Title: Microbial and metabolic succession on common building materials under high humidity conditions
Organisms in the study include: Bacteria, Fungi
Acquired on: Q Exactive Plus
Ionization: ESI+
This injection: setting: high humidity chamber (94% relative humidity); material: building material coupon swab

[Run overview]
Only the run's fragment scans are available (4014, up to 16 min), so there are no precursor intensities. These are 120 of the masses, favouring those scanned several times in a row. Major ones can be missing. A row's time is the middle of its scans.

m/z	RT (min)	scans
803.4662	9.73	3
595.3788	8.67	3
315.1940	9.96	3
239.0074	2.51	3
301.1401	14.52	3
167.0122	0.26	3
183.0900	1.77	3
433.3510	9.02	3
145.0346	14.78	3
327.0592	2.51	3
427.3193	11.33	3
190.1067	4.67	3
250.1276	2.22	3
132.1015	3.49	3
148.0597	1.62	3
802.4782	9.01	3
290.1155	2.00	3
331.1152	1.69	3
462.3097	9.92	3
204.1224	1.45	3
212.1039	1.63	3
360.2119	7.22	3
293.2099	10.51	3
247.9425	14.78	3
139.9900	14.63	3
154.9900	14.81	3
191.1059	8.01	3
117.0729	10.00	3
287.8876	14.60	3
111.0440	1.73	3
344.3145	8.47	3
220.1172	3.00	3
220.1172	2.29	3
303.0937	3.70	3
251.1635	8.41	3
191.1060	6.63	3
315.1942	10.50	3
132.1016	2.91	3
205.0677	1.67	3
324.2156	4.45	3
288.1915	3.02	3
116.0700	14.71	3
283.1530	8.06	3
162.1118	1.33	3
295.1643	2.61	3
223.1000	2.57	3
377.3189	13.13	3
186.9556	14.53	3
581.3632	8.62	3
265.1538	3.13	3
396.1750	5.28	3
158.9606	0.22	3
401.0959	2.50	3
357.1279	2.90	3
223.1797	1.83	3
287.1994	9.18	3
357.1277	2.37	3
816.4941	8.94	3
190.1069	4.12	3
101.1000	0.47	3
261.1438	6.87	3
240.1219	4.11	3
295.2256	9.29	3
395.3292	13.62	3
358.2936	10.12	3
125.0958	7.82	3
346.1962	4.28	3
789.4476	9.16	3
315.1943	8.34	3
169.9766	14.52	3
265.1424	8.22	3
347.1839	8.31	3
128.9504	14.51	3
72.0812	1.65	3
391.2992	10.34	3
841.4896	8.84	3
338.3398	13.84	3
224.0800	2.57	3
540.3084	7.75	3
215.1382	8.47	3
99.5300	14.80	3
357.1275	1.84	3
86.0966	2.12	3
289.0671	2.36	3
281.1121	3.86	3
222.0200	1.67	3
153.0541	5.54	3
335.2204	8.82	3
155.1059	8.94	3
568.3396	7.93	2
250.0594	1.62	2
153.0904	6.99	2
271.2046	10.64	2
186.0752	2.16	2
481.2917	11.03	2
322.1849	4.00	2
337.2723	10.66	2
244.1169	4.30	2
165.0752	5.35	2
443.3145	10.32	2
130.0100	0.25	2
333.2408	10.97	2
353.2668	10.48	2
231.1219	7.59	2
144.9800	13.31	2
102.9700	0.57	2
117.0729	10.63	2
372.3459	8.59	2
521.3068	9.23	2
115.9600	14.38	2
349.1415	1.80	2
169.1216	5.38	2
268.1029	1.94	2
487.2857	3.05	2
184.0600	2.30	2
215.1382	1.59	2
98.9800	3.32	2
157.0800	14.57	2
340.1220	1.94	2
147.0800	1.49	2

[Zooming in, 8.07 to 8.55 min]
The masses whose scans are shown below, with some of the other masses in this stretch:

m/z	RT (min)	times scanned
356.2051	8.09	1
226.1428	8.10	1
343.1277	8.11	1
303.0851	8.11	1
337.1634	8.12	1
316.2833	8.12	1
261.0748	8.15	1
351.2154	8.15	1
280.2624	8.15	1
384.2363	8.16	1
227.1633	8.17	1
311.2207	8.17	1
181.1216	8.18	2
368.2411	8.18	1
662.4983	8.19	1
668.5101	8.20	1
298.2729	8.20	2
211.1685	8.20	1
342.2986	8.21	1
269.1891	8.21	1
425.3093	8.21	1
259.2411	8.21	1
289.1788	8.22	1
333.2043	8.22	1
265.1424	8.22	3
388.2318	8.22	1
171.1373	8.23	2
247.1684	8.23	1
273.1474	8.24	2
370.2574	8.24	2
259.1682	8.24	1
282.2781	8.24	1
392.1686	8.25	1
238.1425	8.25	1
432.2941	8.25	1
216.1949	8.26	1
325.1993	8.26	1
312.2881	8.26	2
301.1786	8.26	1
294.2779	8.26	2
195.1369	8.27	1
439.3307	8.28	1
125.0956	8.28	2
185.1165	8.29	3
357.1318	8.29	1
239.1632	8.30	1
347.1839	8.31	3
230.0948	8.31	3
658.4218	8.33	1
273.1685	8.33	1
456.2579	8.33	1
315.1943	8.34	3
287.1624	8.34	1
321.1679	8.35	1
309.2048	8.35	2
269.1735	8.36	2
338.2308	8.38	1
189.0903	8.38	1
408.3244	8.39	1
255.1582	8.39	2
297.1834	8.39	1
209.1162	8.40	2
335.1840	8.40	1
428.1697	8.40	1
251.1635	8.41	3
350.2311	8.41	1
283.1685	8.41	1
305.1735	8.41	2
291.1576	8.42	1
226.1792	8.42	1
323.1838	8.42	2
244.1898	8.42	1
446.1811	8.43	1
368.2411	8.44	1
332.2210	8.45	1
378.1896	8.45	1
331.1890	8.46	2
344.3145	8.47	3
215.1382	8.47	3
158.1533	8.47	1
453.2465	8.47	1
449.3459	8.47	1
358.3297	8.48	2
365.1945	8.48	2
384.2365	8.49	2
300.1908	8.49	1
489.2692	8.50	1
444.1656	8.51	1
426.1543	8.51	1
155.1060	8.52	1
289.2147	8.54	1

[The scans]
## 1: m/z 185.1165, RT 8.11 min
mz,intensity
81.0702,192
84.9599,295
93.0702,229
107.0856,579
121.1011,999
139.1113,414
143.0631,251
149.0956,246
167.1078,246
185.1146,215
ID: C10H17O3+; most likely C10H16O3 as [M+H]+. No structure assigned.
Peak assignments: m/z 81.0702 C6H9+ loss of C4H8O3; m/z 93.0702 C7H9+ loss of C3H8O3; m/z 107.0856 C8H11+ loss of C2H6O3; m/z 121.1011 C9H13+ loss of CH2O2 + H2O; m/z 139.1113 C9H15O+ loss of CH2O2; m/z 149.0956 C10H13O+ loss of 2 H2O

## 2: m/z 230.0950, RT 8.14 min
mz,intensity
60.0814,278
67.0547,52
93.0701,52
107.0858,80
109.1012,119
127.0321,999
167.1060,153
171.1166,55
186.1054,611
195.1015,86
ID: The ion is C9H16N3O2S+.
Peak assignments: m/z 60.0814 C3H10N+ loss of C6H6N2O2S; m/z 67.0547 C5H7+ loss of C4H9N3O2S; m/z 93.0701 C7H9+ loss of C2H7N3O2S; m/z 107.0858 C8H11+ loss of CH5N3O2S; m/z 109.1012 C8H13+ loss of CH3N3O2S; m/z 127.0321 C5H7N2S+ loss of C4H9NO2; m/z 167.1060 C8H13N3O+•; m/z 186.1054 C8H16N3S+ loss of CO2

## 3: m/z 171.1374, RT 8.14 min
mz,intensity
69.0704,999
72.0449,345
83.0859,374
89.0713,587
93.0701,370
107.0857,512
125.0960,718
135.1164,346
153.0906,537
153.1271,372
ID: The ion is C10H19O2+.
Peak assignments: m/z 69.0704 C5H9+ loss of C5H10O2; m/z 83.0859 C6H11+ loss of C4H8O2; m/z 93.0701 C7H9+; m/z 107.0857 C8H11+; m/z 125.0960 C8H13O+ loss of C2H6O; m/z 135.1164 C10H15+ loss of 2 H2O; m/z 153.1271 C10H17O+ loss of H2O

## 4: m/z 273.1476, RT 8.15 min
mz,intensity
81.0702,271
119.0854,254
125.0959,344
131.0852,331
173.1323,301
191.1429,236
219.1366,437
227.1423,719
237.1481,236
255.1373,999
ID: The ion is C17H21O3+.
Peak assignments: m/z 81.0702 C6H9+ loss of C11H12O3; m/z 119.0854 C9H11+ loss of C8H10O3; m/z 125.0959 C8H13O+ loss of C9H8O2; m/z 131.0852 C10H11+ loss of C7H10O3; m/z 173.1323 C13H17+ loss of C4H4O3; m/z 191.1429 C13H19O+ loss of C4H2O2; m/z 227.1423 C16H19O+ loss of CH2O2; m/z 255.1373 C17H19O2+ loss of H2O

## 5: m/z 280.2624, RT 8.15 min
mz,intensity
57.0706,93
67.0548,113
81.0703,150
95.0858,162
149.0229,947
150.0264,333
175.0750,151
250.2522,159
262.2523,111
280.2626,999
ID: Best ion formula, uncertain: C18H34NO+.

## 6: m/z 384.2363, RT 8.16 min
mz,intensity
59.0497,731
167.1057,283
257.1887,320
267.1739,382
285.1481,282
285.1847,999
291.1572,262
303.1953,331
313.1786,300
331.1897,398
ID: C20H34NO6+; most likely C20H30O6 as [M+NH4]+. No structure assigned.
Peak assignments: m/z 59.0497 C3H7O+; m/z 167.1057 C10H15O2+; m/z 257.1887 C18H25O+; m/z 267.1739 C19H23O+; m/z 285.1481 C18H21O3+; m/z 285.1847 C19H25O2+; m/z 303.1953 C19H27O3+; m/z 313.1786 C20H25O3+; m/z 331.1897 C20H27O4+ loss of 2 H2O + NH3

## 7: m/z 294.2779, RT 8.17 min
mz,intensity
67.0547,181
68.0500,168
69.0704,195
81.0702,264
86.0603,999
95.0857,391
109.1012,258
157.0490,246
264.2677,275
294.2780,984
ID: The ion is C19H36NO+.
Peak assignments: m/z 67.0547 C5H7+; m/z 68.0500 C4H6N+; m/z 69.0704 C5H9+; m/z 81.0702 C6H9+; m/z 86.0603 C4H8NO+; m/z 95.0857 C7H11+ loss of C12H25NO; m/z 109.1012 C8H13+ loss of C11H23NO; m/z 264.2677 C18H34N+ loss of CH2O; m/z 294.2780 C19H36NO+ precursor

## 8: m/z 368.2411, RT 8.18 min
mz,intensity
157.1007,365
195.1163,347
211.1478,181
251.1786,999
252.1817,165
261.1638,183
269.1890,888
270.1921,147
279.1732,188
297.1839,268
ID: C20H34NO5+; most likely C20H30O5 as [M+NH4]+. No structure assigned.
Peak assignments: m/z 157.1007 C12H13+; m/z 195.1163 C15H15+; m/z 251.1786 C19H23+; m/z 269.1890 C19H25O+; m/z 279.1732 C20H23O+; m/z 297.1839 C20H25O2+

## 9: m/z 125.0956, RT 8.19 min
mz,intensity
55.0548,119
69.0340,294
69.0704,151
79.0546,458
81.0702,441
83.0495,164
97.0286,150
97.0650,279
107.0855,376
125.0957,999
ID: The ion is C8H13O+.
Peak assignments: m/z 55.0548 C4H7+ loss of C4H6O; m/z 69.0340 C4H5O+ loss of C4H8; m/z 69.0704 C5H9+ loss of C3H4O; m/z 79.0546 C6H7+ loss of C2H6O; m/z 81.0702 C6H9+ loss of C2H4O; m/z 83.0495 C5H7O+ loss of C3H6; m/z 97.0650 C6H9O+ loss of C2H4; m/z 107.0855 C8H11+ loss of H2O; m/z 125.0957 C8H13O+ precursor

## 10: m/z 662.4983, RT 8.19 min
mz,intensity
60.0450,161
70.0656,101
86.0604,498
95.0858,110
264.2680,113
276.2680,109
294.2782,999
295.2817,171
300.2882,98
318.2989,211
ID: Low-mass fragments fit 95.0858 C7H11+, 86.0604 C4H8NO+, 70.0656 C4H8N+. No formula scored well. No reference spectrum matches.

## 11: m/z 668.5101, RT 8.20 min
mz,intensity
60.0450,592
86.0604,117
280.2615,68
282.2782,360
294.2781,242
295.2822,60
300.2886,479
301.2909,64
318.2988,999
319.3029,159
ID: Low-mass fragments fit 86.0604 C4H8NO+. No formula scored well. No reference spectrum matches.

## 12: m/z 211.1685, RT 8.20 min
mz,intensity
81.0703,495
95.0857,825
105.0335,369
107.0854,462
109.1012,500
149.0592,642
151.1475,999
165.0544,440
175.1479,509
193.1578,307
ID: C13H23O2+; most likely C13H22O2 as [M+H]+. No structure assigned.
Peak assignments: m/z 81.0703 C6H9+ loss of C7H14O2; m/z 95.0857 C7H11+ loss of C6H12O2; m/z 107.0854 C8H11+ loss of C5H12O2; m/z 109.1012 C8H13+ loss of C5H10O2; m/z 151.1475 C11H19+ loss of C2H4O2; m/z 175.1479 C13H19+ loss of 2 H2O; m/z 193.1578 C13H21O+ loss of H2O

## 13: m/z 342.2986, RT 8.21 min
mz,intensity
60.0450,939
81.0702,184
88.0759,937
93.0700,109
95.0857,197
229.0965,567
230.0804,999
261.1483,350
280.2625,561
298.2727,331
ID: Best ion formula, uncertain: C20H40NO3+.
Peak assignments: m/z 60.0450 C2H6NO+; m/z 81.0702 C6H9+; m/z 88.0759 C4H10NO+; m/z 93.0700 C7H9+; m/z 95.0857 C7H11+; m/z 280.2625 C18H34NO+ loss of C2H6O2; m/z 298.2727 C18H36NO2+ loss of C2H4O

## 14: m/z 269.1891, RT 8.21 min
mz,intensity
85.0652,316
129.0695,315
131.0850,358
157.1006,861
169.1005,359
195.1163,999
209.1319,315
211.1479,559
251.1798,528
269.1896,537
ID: The ion is C19H25O+.
Peak assignments: m/z 85.0652 C5H9O+ loss of C14H16; m/z 129.0695 C10H9+ loss of C9H16O; m/z 131.0850 C10H11+ loss of C9H14O; m/z 157.1006 C12H13+ loss of C7H12O; m/z 169.1005 C13H13+ loss of C6H12O; m/z 195.1163 C15H15+ loss of C4H10O; m/z 209.1319 C16H17+ loss of C3H8O; m/z 211.1479 C16H19+ loss of C3H6O; m/z 251.1798 C19H23+ loss of H2O; m/z 269.1896 C19H25O+ precursor

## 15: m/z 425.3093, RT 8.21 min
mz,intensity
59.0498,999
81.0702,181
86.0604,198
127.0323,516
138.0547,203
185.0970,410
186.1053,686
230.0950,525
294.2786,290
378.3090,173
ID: Best ion formula, uncertain: C21H45O8+. Another ion of the same compound would help confirm this.

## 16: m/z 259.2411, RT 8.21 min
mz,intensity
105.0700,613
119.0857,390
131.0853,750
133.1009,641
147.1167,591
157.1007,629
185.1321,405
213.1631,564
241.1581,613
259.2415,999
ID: Best ion formula, uncertain: C19H31+.
Possible structures for C19H30 [M+H]+ (probability): CC12CCCC1C1CCC3CCC=CC3(C)C1CC2 19%; CC12CCCC1C1CCC3=CCCCC3(C)C1CC2 17%; androst-16-ene, CC12C=CCC1C1CCC3CCCCC3(C)C1CC2 11%; something else 53%
Peak assignments: m/z 105.0700 C8H9+ loss of C11H22; m/z 119.0857 C9H11+ loss of C10H20; m/z 131.0853 C10H11+ loss of C9H20; m/z 133.1009 C10H13+ loss of C9H18; m/z 147.1167 C11H15+ loss of C8H16; m/z 259.2415 C19H31+ precursor

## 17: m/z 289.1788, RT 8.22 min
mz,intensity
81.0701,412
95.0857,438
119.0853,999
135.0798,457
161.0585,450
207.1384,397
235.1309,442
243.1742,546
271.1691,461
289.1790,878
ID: The ion is C18H25O3+.
Peak assignments: m/z 81.0701 C6H9+; m/z 95.0857 C7H11+ loss of C11H14O3; m/z 119.0853 C9H11+ loss of C9H14O3; m/z 135.0798 C9H11O+ loss of C9H14O2; m/z 207.1384 C13H19O2+ loss of C5H6O; m/z 243.1742 C17H23O+ loss of CH2O2; m/z 271.1691 C18H23O2+ loss of H2O; m/z 289.1790 C18H25O3+ precursor

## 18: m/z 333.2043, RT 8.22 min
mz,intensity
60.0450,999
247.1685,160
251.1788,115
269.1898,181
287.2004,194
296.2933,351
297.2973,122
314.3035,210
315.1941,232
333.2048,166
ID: Elutes with scan 8, and together they fit one molecule, C20H30O5, as [M+NH4]+ there and [M+H-H2O]+ here. So this ion is probably C20H29O4+.

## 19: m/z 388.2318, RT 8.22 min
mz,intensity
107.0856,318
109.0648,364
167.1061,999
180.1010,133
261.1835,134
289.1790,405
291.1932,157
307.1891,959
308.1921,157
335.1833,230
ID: C19H34NO7+; most likely C19H30O7 as [M+NH4]+. No structure assigned.
Peak assignments: m/z 107.0856 C8H11+; m/z 109.0648 C7H9O+; m/z 167.1061 C10H15O2+; m/z 180.1010 C10H14NO2+; m/z 261.1835 C17H25O2+; m/z 289.1790 C18H25O3+; m/z 307.1891 C18H27O4+

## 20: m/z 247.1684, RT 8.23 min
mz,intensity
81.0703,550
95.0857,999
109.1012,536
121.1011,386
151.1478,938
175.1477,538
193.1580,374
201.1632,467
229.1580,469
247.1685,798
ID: The ion is C16H23O2+.
Peak assignments: m/z 81.0703 C6H9+ loss of C10H14O2; m/z 95.0857 C7H11+ loss of C9H12O2; m/z 109.1012 C8H13+ loss of C8H10O2; m/z 121.1011 C9H13+ loss of C7H10O2; m/z 151.1478 C11H19+ loss of C5H4O2; m/z 175.1477 C13H19+ loss of C3H4O2; m/z 193.1580 C13H21O+ loss of C3H2O; m/z 201.1632 C15H21+ loss of CH2O2; m/z 229.1580 C16H21O+ loss of H2O; m/z 247.1685 C16H23O2+ precursor

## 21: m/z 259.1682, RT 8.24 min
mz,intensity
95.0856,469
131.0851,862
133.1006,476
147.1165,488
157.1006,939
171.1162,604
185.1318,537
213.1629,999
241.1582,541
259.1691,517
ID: The ion is C17H23O2+.
Peak assignments: m/z 95.0856 C7H11+ loss of C10H12O2; m/z 131.0851 C10H11+ loss of C7H12O2; m/z 133.1006 C10H13+ loss of C7H10O2; m/z 147.1165 C11H15+ loss of C6H8O2; m/z 157.1006 C12H13+ loss of C5H10O2; m/z 171.1162 C13H15+ loss of C4H8O2; m/z 185.1318 C14H17+ loss of C3H6O2; m/z 213.1629 C16H21+ loss of CH2O2; m/z 241.1582 C17H21O+ loss of H2O; m/z 259.1691 C17H23O2+ precursor

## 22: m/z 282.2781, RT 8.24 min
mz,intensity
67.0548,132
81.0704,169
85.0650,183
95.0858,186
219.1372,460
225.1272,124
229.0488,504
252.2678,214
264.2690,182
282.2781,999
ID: Best ion formula, uncertain: C18H36NO+.
Peak assignments: m/z 67.0548 C5H7+; m/z 81.0704 C6H9+; m/z 85.0650 C5H9O+ loss of C13H27N; m/z 95.0858 C7H11+ loss of C11H25NO; m/z 252.2678 C17H34N+ loss of CH2O; m/z 264.2690 C18H34N+ loss of H2O; m/z 282.2781 C18H36NO+ precursor

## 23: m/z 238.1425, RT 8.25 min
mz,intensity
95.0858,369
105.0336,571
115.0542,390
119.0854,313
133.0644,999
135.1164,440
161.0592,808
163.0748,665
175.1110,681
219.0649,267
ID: C13H20NO3+; most likely C13H16O3 as [M+NH4]+. No structure assigned.
Peak assignments: m/z 95.0858 C7H11+ loss of C6H9NO3; m/z 105.0336 C7H5O+ loss of C6H15NO2; m/z 115.0542 C9H7+; m/z 119.0854 C9H11+ loss of C4H9NO3; m/z 133.0644 C9H9O+ loss of C4H11NO2; m/z 135.1164 C10H15+ loss of C3H5NO3; m/z 161.0592 C10H9O2+; m/z 163.0748 C10H11O2+ loss of C3H9NO; m/z 175.1110 C12H15O+ loss of CH5NO2

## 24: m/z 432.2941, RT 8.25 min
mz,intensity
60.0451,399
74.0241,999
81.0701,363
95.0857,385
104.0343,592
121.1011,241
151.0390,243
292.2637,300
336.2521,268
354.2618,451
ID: C22H42NO7+; most likely C22H41NO7 as [M+H]+. No structure assigned.
Possible structures for C22H41NO7 [M+H]+ (probability): Sphingofungin C, CCCCCCC(O)CCCCCCC=CC(OC(C)=O)C(O)C(O)C(N)C(=O)O 21%; 4-acetyloxy-2-amino-3,5,14-trihydroxyicos-6-enoic acid, CCCCCCC(O)CCCCCCC=CC(O)C(OC(C)=O)C(O)C(N)C(=O)O 4%; something else 75%
Peak assignments: m/z 60.0451 C2H6NO+; m/z 74.0241 C2H4NO2+; m/z 81.0701 C6H9+; m/z 95.0857 C7H11+; m/z 104.0343 C3H6NO3+; m/z 121.1011 C9H13+; m/z 151.0390 C8H7O3+; m/z 292.2637 C19H34NO+ loss of C3H8O6; m/z 336.2521 C20H34NO3+; m/z 354.2618 C20H36NO4+ loss of C2H6O3

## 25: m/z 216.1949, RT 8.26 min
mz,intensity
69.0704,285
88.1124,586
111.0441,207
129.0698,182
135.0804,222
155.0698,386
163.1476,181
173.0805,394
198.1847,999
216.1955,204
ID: The ion is C12H26NO2+.
Peak assignments: m/z 69.0704 C5H9+ loss of C7H17NO2; m/z 88.1124 C5H14N+ loss of C7H12O2; m/z 163.1476 C12H19+ loss of 2 H2O + NH3; m/z 198.1847 C12H24NO+ loss of H2O; m/z 216.1955 C12H26NO2+ precursor

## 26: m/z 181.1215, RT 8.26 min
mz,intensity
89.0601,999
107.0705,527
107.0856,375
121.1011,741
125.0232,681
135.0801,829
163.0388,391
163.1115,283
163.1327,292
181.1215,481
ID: The ion is C11H17O2+. Possibly formed in the source.
Peak assignments: m/z 107.0856 C8H11+ loss of C3H6O2; m/z 121.1011 C9H13+ loss of C2H4O2; m/z 135.0801 C9H11O+ loss of C2H6O; m/z 163.1115 C11H15O+ loss of H2O; m/z 181.1215 C11H17O2+ precursor

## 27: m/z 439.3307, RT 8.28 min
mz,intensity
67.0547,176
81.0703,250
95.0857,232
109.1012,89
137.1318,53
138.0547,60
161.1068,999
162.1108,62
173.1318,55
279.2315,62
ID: Best ion formula, uncertain: C28H43N2O2+.
Peak assignments: m/z 67.0547 C5H7+; m/z 81.0703 C6H9+; m/z 95.0857 C7H11+; m/z 109.1012 C8H13+; m/z 137.1318 C10H17+; m/z 138.0547 C7H8NO2+; m/z 161.1068 C10H13N2+; m/z 173.1318 C13H17+; m/z 279.2315 C18H31O2+ loss of C10H12N2

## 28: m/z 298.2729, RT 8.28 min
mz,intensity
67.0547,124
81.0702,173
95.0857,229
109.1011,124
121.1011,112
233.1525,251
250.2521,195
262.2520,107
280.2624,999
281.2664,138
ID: Probably SPB 18:2;O2, C18H35NO2, as [M+H]+.
Peak assignments: m/z 67.0547 C5H7+; m/z 81.0702 C6H9+; m/z 95.0857 C7H11+; m/z 109.1011 C8H13+ loss of C10H23NO2; m/z 121.1011 C9H13+; m/z 250.2521 C17H32N+ loss of CH4O2; m/z 262.2520 C18H32N+ loss of 2 H2O; m/z 280.2624 C18H34NO+ loss of H2O

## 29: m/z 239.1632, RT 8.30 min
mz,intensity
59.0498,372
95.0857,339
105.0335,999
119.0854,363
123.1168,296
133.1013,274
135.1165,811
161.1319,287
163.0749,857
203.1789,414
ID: The ion is C14H23O3+.
Peak assignments: m/z 59.0498 C3H7O+ loss of C11H16O2; m/z 95.0857 C7H11+ loss of C7H12O3; m/z 105.0335 C7H5O+; m/z 119.0854 C9H11+ loss of C5H12O3; m/z 123.1168 C9H15+ loss of C5H8O3; m/z 133.1013 C10H13+ loss of C4H10O3; m/z 135.1165 C10H15+ loss of C4H8O3; m/z 161.1319 C12H17+ loss of C2H6O3

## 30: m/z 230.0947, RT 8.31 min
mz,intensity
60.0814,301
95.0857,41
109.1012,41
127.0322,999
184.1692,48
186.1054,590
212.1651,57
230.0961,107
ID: The ion is C9H16N3O2S+.
Peak assignments: m/z 60.0814 C3H10N+ loss of C6H6N2O2S; m/z 95.0857 C7H11+ loss of C2H5N3O2S; m/z 109.1012 C8H13+ loss of CH3N3O2S; m/z 127.0322 C5H7N2S+ loss of C4H9NO2; m/z 186.1054 C8H16N3S+ loss of CO2; m/z 230.0961 C9H16N3O2S+ precursor

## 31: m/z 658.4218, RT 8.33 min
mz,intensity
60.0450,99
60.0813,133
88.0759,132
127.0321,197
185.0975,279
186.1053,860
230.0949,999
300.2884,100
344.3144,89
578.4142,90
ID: Low-mass fragments fit 88.0759 C4H10NO+, 60.0813 C3H10N+, 60.0450 C2H6NO+. No formula scored well. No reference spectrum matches.

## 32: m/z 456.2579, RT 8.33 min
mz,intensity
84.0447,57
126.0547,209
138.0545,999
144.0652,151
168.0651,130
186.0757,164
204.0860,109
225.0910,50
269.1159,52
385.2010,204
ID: The ion is C23H38NO8+.
Peak assignments: m/z 84.0447 C4H6NO+; m/z 126.0547 C6H8NO2+; m/z 138.0545 C7H8NO2+; m/z 144.0652 C6H10NO3+; m/z 168.0651 C8H10NO3+; m/z 186.0757 C8H12NO4+; m/z 204.0860 C8H14NO5+; m/z 225.0910 C15H13O2+; m/z 385.2010 C23H29O5+

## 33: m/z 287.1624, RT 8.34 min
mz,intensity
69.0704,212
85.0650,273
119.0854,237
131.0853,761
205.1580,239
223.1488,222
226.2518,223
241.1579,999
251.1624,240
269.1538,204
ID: The ion is C18H23O3+.
Peak assignments: m/z 69.0704 C5H9+; m/z 85.0650 C5H9O+; m/z 119.0854 C9H11+ loss of C9H12O3; m/z 131.0853 C10H11+ loss of C8H12O3; m/z 205.1580 C14H21O+ loss of C4H2O2; m/z 223.1488 C17H19+ loss of CH2O2 + H2O; m/z 241.1579 C17H21O+ loss of CH2O2; m/z 269.1538 C18H21O2+ loss of H2O

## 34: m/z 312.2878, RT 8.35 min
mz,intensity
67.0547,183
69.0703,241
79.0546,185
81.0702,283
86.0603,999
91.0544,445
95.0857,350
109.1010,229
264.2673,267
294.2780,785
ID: A weak lead: SPB 19:2;O2, C19H37NO2, [M+H]+.
Peak assignments: m/z 67.0547 C5H7+; m/z 69.0703 C5H9+; m/z 79.0546 C6H7+; m/z 81.0702 C6H9+; m/z 86.0603 C4H8NO+; m/z 91.0544 C7H7+; m/z 95.0857 C7H11+; m/z 109.1010 C8H13+; m/z 264.2673 C18H34N+ loss of CH4O2; m/z 294.2780 C19H36NO+ loss of H2O

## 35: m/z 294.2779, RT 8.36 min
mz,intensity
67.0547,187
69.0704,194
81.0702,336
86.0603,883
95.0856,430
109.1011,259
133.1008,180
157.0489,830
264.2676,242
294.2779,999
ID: Appears at about the same time as scan 34, and the two masses fit one molecule, C19H37NO2, as [M+H]+ there and [M+H-H2O]+ here. The ion is then C19H36NO+.
Peak assignments: m/z 67.0547 C5H7+; m/z 69.0704 C5H9+; m/z 81.0702 C6H9+; m/z 86.0603 C4H8NO+; m/z 95.0856 C7H11+ loss of C12H25NO; m/z 109.1011 C8H13+ loss of C11H23NO; m/z 133.1008 C10H13+; m/z 264.2676 C18H34N+ loss of CH2O; m/z 294.2779 C19H36NO+ precursor

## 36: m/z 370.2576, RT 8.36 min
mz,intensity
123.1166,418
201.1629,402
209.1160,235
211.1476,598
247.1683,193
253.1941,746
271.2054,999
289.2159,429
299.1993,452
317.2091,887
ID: C20H36NO5+; most likely C20H32O5 as [M+NH4]+. No structure assigned.
Peak assignments: m/z 123.1166 C9H15+; m/z 201.1629 C15H21+; m/z 209.1160 C12H17O3+ loss of C8H19NO2; m/z 253.1941 C19H25+; m/z 271.2054 C19H27O+; m/z 289.2159 C19H29O2+; m/z 299.1993 C20H27O2+

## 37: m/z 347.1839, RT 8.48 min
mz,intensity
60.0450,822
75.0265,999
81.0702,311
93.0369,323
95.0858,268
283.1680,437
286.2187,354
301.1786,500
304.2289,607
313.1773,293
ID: Best ion formula, uncertain: C20H27O5+.

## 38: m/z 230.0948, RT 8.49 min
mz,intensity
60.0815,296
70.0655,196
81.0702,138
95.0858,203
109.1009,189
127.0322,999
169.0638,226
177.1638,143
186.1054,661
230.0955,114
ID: The ion is C9H16N3O2S+. Likely class: Carboxylic acids and derivatives.
Peak assignments: m/z 60.0815 C3H10N+ loss of C6H6N2O2S; m/z 70.0655 C4H8N+ loss of C5H8N2O2S; m/z 81.0702 C6H9+ loss of C3H7N3O2S; m/z 95.0858 C7H11+ loss of C2H5N3O2S; m/z 109.1009 C8H13+ loss of CH3N3O2S; m/z 127.0322 C5H7N2S+ loss of C4H9NO2; m/z 186.1054 C8H16N3S+ loss of CO2; m/z 230.0955 C9H16N3O2S+ precursor

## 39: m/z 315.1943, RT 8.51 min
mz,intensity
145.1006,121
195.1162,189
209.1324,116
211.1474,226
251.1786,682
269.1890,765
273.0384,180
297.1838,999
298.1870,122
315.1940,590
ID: The ion is C20H27O3+.
Peak assignments: m/z 145.1006 C11H13+ loss of C9H14O3; m/z 195.1162 C15H15+ loss of C5H12O3; m/z 209.1324 C16H17+ loss of C4H10O3; m/z 211.1474 C16H19+ loss of C4H8O3; m/z 251.1786 C19H23+ loss of CH2O2 + H2O; m/z 269.1890 C19H25O+ loss of CH2O2; m/z 297.1838 C20H25O2+ loss of H2O; m/z 315.1940 C20H27O3+ precursor

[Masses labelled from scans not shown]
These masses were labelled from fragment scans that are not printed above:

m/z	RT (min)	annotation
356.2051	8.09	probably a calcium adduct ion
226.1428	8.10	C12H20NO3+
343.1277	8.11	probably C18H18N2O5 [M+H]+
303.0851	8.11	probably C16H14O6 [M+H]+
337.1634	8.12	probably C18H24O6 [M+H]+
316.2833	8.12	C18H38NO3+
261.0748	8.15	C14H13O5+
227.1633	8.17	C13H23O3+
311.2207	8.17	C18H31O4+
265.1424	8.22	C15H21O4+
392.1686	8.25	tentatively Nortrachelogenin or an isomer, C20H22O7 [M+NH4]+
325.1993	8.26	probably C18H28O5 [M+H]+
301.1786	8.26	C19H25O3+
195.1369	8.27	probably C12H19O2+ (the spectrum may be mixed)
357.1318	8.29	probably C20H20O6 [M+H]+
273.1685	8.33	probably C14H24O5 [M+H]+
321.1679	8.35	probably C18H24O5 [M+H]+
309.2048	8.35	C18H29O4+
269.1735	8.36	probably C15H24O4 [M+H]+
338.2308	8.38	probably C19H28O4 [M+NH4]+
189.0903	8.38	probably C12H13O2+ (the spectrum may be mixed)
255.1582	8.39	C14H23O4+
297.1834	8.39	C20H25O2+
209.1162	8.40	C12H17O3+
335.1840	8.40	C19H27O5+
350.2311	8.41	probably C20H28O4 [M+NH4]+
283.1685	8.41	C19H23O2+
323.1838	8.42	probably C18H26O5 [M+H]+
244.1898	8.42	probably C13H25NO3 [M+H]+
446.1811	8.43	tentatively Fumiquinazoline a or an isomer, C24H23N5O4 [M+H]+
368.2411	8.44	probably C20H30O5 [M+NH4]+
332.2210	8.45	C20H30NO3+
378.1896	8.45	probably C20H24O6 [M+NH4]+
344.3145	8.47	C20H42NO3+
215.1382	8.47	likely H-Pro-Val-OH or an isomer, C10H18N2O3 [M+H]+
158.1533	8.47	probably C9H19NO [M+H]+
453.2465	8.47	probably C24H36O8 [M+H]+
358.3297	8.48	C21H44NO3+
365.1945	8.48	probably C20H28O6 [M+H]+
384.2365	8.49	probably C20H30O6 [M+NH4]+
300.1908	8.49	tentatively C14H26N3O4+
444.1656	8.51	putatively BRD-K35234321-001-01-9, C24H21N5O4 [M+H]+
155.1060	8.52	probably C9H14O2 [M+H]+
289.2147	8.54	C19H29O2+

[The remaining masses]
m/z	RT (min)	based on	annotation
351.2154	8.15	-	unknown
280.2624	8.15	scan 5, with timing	probably [M+H-H2O]+ of the molecule that gives 298.2729 (likely SPB 18:2;O2)
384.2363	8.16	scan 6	probably C20H30O6 [M+NH4]+
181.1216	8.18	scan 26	C11H17O2+
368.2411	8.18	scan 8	probably C20H30O5 [M+NH4]+
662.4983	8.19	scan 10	unknown
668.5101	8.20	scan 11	unknown
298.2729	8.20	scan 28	likely SPB 18:2;O2, C18H35NO2 [M+H]+
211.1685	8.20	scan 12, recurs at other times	probably C13H22O2 [M+H]+ (perhaps background, or a peak's tail)
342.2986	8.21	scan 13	tentatively C20H40NO3+
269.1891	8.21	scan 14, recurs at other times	C19H25O+ (perhaps background, or a peak's tail)
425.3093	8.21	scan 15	tentatively C21H45O8+
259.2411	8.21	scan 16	tentatively C19H31+
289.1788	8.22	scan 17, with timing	probably [M+H-2H2O]+ of the molecule that gives 325.1993 (C18H28O5)
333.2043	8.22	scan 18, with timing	probably [M+H-H2O]+ of the molecule that gives 368.2411 (C20H30O5)
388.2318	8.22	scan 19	probably C19H30O7 [M+NH4]+
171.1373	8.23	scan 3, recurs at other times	C10H19O2+ (perhaps background, or a peak's tail)
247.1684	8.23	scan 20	C16H23O2+
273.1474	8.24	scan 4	C17H21O3+
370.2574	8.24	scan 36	probably C20H32O5 [M+NH4]+
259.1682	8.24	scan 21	C17H23O2+
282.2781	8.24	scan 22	tentatively C18H36NO+
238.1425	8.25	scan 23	probably C13H16O3 [M+NH4]+
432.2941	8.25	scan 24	probably C22H41NO7 [M+H]+
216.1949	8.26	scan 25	C12H26NO2+
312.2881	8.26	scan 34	tentatively SPB 19:2;O2, C19H37NO2 [M+H]+
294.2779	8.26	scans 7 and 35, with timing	probably [M+H-H2O]+ of the molecule that gives 312.2881 (tentatively SPB 19:2;O2)
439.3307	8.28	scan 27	tentatively C28H43N2O2+
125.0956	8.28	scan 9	C8H13O+
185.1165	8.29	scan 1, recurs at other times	probably C10H16O3 [M+H]+ (perhaps background, or a peak's tail)
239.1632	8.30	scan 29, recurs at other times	C14H23O3+ (perhaps background, or a peak's tail)
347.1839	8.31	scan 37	tentatively C20H27O5+
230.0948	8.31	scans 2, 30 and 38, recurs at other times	C9H16N3O2S+ (perhaps background, or a peak's tail)
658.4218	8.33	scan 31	unknown
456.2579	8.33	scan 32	C23H38NO8+
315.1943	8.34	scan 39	C20H27O3+
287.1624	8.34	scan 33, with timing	probably [M+H-2H2O]+ of the molecule that gives 323.1838 (C18H26O5)
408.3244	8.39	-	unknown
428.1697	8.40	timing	probably [M+H-H2O]+ of the molecule that gives 446.1811 (tentatively Fumiquinazoline a or an isomer)
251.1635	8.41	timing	probably [M+H-H2O]+ of the molecule that gives 269.1735 (C15H24O4)
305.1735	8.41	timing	probably [M+H-H2O]+ of the molecule that gives 323.1838 (C18H26O5)
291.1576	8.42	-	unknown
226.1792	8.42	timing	probably [M+H-H2O]+ of the molecule that gives 244.1898 (C13H25NO3)
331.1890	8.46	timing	probably [M+H-2H2O]+ of the molecule that gives 384.2365 (C20H30O6)
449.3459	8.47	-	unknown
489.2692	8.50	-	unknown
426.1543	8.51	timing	probably [M+H-H2O]+ of the molecule that gives 444.1656 (putatively BRD-K35234321-001-01-9)

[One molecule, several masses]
- At 8.18 min, 2 masses probably come from one molecule, C20H30O5: 368.2411 [M+NH4]+ and 333.2043 [M+H-H2O]+.
- At 8.20 min, 2 masses probably come from one molecule, likely SPB 18:2;O2 (C18H35NO2): 298.2729 [M+H]+ and 280.2624 [M+H-H2O]+.
- At 8.26 min, 2 masses probably come from one molecule, C18H28O5: 325.1993 [M+H]+ and 289.1788 [M+H-2H2O]+.
- At 8.26 min, 2 masses probably come from one molecule, tentatively SPB 19:2;O2 (C19H37NO2): 312.2881 [M+H]+ and 294.2779 [M+H-H2O]+.
- At 8.36 min, 2 masses probably come from one molecule, C15H24O4: 269.1735 [M+H]+ and 251.1635 [M+H-H2O]+.
- At 8.42 min, 3 masses probably come from one molecule, C18H26O5: 323.1838 [M+H]+, 305.1735 [M+H-H2O]+ and 287.1624 [M+H-2H2O]+.
- At 8.42 min, 2 masses probably come from one molecule, C13H25NO3: 244.1898 [M+H]+ and 226.1792 [M+H-H2O]+.
- At 8.43 min, 2 masses probably come from one molecule, tentatively Fumiquinazoline a or an isomer (C24H23N5O4): 446.1811 [M+H]+ and 428.1697 [M+H-H2O]+.
- At 8.49 min, 2 masses probably come from one molecule, C20H30O6: 384.2365 [M+NH4]+ and 331.1890 [M+H-2H2O]+.
- At 8.51 min, 2 masses probably come from one molecule, putatively BRD-K35234321-001-01-9 (C24H21N5O4): 444.1656 [M+H]+ and 426.1543 [M+H-H2O]+.